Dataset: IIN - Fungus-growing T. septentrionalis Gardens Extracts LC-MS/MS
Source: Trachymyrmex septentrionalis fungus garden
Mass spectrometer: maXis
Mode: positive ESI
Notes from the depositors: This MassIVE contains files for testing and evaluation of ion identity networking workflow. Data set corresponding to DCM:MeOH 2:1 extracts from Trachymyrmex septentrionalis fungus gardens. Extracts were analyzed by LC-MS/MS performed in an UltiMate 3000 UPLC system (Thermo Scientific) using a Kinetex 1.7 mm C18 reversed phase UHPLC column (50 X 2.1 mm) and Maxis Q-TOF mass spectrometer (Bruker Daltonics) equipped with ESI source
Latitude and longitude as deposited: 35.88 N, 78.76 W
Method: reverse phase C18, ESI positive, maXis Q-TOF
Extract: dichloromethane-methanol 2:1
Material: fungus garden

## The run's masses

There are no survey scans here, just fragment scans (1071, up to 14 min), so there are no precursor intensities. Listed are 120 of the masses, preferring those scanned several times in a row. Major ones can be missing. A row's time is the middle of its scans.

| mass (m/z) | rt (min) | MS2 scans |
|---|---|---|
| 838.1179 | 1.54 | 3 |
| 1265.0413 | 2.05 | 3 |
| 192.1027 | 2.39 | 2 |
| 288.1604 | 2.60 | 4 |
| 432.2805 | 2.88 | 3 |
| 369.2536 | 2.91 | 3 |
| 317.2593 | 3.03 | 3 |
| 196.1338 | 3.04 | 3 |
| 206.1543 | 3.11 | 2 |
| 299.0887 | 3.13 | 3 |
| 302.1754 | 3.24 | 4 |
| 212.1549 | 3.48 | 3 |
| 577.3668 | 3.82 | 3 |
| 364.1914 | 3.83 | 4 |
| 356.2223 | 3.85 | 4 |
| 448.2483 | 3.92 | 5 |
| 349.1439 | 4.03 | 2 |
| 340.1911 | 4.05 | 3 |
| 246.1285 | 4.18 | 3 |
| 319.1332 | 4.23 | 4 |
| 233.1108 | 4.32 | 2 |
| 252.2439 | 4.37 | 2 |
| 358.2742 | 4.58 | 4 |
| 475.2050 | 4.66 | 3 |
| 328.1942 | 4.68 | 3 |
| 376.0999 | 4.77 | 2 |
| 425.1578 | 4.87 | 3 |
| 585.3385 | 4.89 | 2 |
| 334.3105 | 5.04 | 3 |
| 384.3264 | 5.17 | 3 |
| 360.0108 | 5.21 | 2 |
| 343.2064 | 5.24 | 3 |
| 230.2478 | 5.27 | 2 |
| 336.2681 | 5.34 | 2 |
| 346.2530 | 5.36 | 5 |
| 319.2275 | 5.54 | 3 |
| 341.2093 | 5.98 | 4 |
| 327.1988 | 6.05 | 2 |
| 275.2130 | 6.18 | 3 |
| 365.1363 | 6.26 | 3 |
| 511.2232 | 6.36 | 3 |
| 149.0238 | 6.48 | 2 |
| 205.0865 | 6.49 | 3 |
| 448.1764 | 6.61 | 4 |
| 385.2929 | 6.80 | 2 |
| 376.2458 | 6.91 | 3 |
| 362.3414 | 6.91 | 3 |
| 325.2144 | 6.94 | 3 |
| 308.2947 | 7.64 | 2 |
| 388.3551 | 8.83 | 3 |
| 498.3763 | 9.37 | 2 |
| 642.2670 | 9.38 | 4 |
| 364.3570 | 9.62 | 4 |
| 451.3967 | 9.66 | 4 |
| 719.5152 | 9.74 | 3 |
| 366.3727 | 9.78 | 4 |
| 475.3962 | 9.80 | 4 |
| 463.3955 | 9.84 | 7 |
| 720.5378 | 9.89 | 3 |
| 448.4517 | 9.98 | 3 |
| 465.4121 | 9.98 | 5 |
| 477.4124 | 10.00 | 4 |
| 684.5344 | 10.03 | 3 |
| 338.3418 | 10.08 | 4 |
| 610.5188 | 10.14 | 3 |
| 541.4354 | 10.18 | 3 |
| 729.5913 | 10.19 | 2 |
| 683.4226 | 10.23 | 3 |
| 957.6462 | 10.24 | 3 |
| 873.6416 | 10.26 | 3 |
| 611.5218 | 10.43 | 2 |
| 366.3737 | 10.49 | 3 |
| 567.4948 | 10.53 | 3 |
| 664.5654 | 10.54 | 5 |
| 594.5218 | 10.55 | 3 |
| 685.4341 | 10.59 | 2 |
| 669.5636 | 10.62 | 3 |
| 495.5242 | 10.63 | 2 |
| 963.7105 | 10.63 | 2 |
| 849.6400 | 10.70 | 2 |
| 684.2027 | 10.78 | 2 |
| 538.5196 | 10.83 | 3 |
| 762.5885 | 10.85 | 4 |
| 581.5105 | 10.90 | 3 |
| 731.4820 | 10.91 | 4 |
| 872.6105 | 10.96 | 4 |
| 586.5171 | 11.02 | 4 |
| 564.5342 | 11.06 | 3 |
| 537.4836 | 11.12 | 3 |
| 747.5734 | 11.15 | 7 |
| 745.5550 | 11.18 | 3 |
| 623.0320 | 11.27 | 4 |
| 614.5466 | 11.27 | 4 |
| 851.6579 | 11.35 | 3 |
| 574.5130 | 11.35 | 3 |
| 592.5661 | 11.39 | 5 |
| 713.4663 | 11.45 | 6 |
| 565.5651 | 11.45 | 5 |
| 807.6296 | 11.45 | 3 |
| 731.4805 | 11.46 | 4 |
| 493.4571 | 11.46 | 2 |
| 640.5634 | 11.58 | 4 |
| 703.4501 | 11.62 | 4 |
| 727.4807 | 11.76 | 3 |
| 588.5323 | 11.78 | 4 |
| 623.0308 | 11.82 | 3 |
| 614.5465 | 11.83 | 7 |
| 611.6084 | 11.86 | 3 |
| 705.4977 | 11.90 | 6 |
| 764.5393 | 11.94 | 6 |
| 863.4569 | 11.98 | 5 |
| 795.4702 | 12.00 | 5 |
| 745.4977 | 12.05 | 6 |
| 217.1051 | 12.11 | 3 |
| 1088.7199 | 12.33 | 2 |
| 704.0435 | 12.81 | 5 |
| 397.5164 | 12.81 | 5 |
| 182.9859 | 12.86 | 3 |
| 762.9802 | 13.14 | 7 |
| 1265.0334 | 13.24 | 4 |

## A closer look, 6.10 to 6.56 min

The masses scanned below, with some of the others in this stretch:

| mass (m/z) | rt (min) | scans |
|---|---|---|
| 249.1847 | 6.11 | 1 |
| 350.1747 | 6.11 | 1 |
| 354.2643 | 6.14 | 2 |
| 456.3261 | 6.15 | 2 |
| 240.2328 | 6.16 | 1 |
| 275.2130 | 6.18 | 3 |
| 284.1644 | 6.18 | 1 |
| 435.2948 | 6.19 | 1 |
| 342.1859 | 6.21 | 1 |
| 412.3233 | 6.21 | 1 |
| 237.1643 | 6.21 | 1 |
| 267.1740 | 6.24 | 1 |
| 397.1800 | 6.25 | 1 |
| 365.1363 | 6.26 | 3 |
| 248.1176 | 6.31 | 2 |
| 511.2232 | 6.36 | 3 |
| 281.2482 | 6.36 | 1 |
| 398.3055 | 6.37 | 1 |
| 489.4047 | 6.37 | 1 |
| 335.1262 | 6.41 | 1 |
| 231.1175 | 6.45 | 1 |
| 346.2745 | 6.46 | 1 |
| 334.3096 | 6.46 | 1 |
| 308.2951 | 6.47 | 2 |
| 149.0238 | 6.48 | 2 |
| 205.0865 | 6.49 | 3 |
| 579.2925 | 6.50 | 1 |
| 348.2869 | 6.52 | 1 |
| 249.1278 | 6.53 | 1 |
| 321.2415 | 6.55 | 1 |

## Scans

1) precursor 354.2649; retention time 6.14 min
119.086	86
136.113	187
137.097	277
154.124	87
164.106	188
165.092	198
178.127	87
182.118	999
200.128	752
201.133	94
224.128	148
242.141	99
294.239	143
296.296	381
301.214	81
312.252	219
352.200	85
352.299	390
Likely formula C20H35NO4 ([M+H]+, ion C20H36NO4+).

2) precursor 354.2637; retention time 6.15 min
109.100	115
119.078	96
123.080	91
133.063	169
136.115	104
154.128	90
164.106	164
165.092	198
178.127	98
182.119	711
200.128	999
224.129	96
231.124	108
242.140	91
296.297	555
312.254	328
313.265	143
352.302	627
Neutral losses: C2H2O to 312.254. Likely formula C20H35NO4 ([M+H]+, ion C20H36NO4+).

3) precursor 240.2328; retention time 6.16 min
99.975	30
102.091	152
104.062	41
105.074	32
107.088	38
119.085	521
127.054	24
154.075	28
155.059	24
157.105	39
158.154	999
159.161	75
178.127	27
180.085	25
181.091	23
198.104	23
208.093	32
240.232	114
Likely formula C15H29NO ([M+H]+, ion C15H30NO+).

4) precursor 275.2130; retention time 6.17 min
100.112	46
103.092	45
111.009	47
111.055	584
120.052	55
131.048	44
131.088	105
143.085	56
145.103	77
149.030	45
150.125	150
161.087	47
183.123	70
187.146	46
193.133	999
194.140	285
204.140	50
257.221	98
Ion formula probably C17H27N2O+. A better scan would help confirm this.

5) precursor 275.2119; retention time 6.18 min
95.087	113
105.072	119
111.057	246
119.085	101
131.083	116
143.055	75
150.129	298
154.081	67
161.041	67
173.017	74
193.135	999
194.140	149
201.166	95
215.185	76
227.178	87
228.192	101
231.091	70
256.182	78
Likely formula C17H26N2O ([M+H]+, ion C17H27N2O+).

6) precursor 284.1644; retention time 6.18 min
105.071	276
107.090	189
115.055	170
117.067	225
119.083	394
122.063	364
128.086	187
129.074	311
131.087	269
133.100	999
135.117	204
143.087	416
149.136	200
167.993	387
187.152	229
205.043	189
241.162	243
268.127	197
Ion formula probably C18H22NO2+. Much of the strong signal is not assigned to this ion.

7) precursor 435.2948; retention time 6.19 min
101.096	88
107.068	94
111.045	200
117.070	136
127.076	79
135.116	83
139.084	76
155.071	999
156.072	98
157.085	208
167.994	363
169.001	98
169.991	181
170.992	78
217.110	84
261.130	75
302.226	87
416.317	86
[M+H]+ of C22H42O8; a weak lead is Bis[2-(2-butoxyethoxy)ethyl] hexandioate, CCCCOCCOCCOC(=O)CCCCC(=O)OCCOCCOCCCC or something close to it.

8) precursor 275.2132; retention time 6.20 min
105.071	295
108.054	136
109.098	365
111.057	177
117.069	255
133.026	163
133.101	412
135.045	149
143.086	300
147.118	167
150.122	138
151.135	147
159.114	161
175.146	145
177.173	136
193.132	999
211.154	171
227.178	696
Ion formula probably C17H27N2O+. A better scan would help confirm this.

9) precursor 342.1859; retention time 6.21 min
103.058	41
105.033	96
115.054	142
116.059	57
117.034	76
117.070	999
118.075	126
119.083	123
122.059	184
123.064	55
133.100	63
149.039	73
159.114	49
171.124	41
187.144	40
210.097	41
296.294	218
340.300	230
By mass alone: 117.070 C9H9+, 115.054 C9H7+. Formula: undetermined. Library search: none.

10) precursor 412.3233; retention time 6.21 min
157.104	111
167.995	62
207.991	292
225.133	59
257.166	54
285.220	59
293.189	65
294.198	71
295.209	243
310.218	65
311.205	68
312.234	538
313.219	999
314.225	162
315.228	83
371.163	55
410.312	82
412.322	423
Candidate ion formulas, none certain: C24H46NO2S+, score 0.65; C27H42NO2+, score 0.15. The first would be C24H45NO2S as [M+H]+. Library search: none.

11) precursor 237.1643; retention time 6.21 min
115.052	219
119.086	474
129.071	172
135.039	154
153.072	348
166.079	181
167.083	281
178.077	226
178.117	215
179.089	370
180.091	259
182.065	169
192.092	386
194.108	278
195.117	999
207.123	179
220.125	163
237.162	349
Neutral losses: C3H6 to 195.117. By mass alone: 129.071 C10H9+, 119.086 C9H11+. Candidate ion formulas, none certain: C18H21+, score 0.87. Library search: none.

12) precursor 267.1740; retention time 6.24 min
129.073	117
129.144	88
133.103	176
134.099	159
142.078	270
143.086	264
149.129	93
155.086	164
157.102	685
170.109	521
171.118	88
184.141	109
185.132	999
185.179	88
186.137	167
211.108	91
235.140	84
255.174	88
Ion formula probably C19H23O+.

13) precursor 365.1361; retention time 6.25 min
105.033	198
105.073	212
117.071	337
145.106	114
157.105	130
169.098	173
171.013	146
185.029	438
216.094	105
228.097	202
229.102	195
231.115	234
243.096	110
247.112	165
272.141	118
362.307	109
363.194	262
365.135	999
Ion formula probably C20H22NaO5+. This ion alone may not settle the call.

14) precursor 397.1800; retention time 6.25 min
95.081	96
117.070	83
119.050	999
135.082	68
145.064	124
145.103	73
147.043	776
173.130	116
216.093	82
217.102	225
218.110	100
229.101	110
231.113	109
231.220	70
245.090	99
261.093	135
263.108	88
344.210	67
By mass alone: 117.070 C9H9+. Formula: undetermined. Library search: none.

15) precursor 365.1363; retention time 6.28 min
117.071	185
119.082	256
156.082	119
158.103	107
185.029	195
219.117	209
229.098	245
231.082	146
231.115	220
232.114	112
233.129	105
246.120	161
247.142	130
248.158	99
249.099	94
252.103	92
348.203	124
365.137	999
The ion is C20H22NaO5+. This ion alone may not settle the call.

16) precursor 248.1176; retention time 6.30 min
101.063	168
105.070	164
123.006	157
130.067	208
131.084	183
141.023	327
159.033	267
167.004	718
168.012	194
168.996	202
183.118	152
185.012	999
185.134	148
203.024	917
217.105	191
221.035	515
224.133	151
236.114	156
By mass alone: 105.070 C8H9+. Formula: undetermined. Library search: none.

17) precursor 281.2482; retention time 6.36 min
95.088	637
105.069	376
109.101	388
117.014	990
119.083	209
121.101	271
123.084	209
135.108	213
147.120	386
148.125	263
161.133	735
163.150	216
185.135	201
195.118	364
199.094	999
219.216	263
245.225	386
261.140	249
Ion formula probably C18H33O2+. Much of the strong signal is not assigned to this ion.

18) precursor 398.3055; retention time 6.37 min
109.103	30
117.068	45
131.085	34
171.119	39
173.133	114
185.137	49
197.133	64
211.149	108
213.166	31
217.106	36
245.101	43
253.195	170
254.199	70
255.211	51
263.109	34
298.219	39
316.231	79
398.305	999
Ion formula probably C26H40NO2+.

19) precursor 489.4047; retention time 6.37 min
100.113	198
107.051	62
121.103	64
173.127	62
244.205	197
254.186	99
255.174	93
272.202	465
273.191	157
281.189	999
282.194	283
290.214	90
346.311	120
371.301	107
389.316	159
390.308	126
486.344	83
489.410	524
Candidate ion formulas, none certain: C30H53N2O3+, score 0.17. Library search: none.

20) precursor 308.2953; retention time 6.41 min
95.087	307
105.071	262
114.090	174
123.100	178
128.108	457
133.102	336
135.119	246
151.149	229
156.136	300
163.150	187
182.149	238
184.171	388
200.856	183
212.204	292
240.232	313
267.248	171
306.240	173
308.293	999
Neutral losses: C5H8 to 240.232. Ion formula probably C20H38NO+.

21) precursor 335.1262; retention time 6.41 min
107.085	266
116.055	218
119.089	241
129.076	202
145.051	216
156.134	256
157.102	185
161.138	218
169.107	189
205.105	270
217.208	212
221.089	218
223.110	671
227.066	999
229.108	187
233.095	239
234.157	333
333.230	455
By mass alone: 157.102 C12H13+, 107.085 C8H11+. Formula: undetermined. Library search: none.

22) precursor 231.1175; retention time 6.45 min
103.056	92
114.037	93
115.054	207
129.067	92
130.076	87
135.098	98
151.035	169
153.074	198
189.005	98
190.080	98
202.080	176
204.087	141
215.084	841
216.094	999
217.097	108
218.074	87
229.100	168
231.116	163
Ion formula probably C18H15+.

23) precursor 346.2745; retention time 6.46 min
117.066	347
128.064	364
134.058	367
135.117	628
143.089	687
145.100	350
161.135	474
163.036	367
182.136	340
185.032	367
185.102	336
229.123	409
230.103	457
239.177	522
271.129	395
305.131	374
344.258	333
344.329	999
Ion formula probably C22H36NO2+. Much of the strong signal is not assigned to this ion.

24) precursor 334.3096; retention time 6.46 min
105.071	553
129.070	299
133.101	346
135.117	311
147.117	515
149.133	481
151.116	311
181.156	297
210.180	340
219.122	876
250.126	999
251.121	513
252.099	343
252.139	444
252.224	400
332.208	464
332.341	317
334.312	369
By mass alone: 149.133 C11H17+, 147.117 C11H15+, 135.117 C10H15+, 133.101 C10H13+, 105.071 C8H9+. Formula: undetermined. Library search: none.

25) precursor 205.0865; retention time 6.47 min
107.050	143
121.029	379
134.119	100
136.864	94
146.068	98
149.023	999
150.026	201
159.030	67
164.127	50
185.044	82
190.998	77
Likely formula C12H12O3 ([M+H]+, ion C12H13O3+).

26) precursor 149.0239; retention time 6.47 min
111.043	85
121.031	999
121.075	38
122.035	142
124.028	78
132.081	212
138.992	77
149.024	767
Ion formula probably C8H5O3+. May be an in-source fragment.

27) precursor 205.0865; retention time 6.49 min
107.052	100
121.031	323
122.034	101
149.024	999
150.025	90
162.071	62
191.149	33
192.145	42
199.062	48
Neutral losses: C4H8 to 149.024. Likely Monobutyl phthalate, CCCCOC(=O)c1ccccc1C(=O)O (C12H14O4, [M+H-H2O]+).
Candidates for C12H14O4 [M+H-H2O]+, with the chance of each:
- Monobutyl phthalate, CCCCOC(=O)c1ccccc1C(=O)O 0.73
- none of these 0.27

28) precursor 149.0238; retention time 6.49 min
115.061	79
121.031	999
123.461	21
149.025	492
Ion formula probably C8H5O3+. May be an in-source fragment.

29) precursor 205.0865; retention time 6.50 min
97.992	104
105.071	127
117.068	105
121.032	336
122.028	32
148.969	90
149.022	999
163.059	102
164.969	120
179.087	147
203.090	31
Ion formula probably C12H13O3+.
Candidates for C12H14O4 [M+H-H2O]+, with the chance of each:
- Diethyl phthalate, CCOC(=O)c1ccccc1C(=O)OCC 0.29
- none of these 0.71

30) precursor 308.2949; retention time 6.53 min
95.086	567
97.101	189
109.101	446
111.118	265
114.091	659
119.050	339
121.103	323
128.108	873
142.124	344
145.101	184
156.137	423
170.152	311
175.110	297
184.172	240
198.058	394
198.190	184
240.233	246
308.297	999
Neutral losses: C5H8 to 240.233. A weak lead: FA 20:2 amide, C20H37NO, [M+H]+.

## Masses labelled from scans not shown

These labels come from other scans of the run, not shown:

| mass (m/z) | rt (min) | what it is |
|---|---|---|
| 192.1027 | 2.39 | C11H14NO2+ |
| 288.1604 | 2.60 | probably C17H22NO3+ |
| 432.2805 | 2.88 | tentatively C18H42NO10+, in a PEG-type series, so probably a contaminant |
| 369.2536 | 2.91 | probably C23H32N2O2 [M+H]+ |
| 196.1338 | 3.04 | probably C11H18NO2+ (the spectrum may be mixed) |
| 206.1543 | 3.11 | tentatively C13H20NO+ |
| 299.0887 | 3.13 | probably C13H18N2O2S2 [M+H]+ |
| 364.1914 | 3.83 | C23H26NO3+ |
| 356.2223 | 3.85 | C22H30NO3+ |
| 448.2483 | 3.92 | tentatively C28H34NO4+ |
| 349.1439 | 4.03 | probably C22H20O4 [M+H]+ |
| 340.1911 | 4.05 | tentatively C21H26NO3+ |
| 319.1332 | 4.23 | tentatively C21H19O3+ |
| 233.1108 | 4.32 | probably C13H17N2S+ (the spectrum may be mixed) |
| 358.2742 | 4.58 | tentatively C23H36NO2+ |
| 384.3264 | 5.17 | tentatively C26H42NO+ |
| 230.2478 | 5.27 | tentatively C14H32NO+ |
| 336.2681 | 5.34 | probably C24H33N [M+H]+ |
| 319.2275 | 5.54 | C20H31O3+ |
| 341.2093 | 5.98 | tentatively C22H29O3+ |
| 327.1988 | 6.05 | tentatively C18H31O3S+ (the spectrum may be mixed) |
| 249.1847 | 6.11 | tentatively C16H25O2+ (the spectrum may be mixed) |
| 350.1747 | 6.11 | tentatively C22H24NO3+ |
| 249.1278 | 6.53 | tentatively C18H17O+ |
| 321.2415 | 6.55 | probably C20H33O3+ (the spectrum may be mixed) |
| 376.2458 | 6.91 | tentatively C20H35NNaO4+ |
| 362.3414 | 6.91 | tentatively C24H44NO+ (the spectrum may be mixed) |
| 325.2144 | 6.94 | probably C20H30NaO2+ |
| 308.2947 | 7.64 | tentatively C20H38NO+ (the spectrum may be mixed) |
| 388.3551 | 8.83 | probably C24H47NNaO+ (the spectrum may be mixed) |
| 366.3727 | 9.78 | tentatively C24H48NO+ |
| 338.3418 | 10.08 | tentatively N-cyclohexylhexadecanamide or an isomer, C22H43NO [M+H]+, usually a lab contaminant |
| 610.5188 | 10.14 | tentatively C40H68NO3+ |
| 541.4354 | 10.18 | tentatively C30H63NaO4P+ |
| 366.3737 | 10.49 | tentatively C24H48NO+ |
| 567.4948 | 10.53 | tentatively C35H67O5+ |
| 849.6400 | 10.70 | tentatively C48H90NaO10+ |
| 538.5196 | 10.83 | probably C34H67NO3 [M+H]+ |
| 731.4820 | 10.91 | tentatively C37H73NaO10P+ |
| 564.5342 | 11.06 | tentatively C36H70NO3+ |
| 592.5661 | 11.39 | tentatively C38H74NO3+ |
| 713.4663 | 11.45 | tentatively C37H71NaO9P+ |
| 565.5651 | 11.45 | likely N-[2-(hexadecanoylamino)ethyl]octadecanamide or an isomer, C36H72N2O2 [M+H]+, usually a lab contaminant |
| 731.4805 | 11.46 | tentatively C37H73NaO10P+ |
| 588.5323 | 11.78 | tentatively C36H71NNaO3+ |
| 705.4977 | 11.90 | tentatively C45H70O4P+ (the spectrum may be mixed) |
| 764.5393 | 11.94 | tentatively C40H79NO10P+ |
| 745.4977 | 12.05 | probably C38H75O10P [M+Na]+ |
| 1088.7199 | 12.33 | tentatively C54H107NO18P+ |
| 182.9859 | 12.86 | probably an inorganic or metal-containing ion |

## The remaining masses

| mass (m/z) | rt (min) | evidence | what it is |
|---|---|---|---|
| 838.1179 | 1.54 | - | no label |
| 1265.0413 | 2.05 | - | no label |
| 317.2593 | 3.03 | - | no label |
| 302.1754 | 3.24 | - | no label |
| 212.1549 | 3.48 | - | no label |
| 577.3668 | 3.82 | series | probably an ethoxylated polymer, one of a series with steps of C2H4O |
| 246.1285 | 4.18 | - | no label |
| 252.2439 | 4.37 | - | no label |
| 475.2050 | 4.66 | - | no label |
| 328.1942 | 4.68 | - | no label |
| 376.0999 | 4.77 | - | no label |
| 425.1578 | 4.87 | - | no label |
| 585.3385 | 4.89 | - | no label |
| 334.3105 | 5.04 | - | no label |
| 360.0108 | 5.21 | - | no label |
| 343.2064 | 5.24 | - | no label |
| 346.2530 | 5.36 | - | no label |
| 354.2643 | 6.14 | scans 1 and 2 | probably C20H35NO4 [M+H]+ |
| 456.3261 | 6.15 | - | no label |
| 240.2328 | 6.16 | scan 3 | probably C15H29NO [M+H]+ |
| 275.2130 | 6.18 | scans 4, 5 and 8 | probably C17H26N2O [M+H]+ |
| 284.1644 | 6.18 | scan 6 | tentatively C18H22NO2+ (the spectrum may be mixed) |
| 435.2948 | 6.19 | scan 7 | tentatively Bis[2-(2-butoxyethoxy)ethyl] hexandioate or an isomer, C22H42O8 [M+H]+, usually a lab contaminant |
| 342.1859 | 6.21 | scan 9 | no label |
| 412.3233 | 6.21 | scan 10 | no label |
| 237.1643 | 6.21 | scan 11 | no label |
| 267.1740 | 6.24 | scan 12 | tentatively C19H23O+ |
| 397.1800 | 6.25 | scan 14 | no label |
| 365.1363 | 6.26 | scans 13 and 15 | tentatively C20H22NaO5+ |
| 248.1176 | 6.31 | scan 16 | no label |
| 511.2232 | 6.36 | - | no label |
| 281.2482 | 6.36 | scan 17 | tentatively C18H33O2+ (the spectrum may be mixed) |
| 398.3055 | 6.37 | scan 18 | tentatively C26H40NO2+ |
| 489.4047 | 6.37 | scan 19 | no label |
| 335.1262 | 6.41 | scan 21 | no label |
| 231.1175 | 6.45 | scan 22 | tentatively C18H15+ |
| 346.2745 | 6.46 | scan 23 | tentatively C22H36NO2+ (the spectrum may be mixed) |
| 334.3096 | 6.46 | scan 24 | no label |
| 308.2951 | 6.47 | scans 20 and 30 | tentatively FA 20:2 amide, C20H37NO [M+H]+ |
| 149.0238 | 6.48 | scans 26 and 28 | tentatively C8H5O3+ |
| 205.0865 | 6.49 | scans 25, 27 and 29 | likely Monobutyl phthalate, C12H14O4 [M+H-H2O]+, usually a lab contaminant |
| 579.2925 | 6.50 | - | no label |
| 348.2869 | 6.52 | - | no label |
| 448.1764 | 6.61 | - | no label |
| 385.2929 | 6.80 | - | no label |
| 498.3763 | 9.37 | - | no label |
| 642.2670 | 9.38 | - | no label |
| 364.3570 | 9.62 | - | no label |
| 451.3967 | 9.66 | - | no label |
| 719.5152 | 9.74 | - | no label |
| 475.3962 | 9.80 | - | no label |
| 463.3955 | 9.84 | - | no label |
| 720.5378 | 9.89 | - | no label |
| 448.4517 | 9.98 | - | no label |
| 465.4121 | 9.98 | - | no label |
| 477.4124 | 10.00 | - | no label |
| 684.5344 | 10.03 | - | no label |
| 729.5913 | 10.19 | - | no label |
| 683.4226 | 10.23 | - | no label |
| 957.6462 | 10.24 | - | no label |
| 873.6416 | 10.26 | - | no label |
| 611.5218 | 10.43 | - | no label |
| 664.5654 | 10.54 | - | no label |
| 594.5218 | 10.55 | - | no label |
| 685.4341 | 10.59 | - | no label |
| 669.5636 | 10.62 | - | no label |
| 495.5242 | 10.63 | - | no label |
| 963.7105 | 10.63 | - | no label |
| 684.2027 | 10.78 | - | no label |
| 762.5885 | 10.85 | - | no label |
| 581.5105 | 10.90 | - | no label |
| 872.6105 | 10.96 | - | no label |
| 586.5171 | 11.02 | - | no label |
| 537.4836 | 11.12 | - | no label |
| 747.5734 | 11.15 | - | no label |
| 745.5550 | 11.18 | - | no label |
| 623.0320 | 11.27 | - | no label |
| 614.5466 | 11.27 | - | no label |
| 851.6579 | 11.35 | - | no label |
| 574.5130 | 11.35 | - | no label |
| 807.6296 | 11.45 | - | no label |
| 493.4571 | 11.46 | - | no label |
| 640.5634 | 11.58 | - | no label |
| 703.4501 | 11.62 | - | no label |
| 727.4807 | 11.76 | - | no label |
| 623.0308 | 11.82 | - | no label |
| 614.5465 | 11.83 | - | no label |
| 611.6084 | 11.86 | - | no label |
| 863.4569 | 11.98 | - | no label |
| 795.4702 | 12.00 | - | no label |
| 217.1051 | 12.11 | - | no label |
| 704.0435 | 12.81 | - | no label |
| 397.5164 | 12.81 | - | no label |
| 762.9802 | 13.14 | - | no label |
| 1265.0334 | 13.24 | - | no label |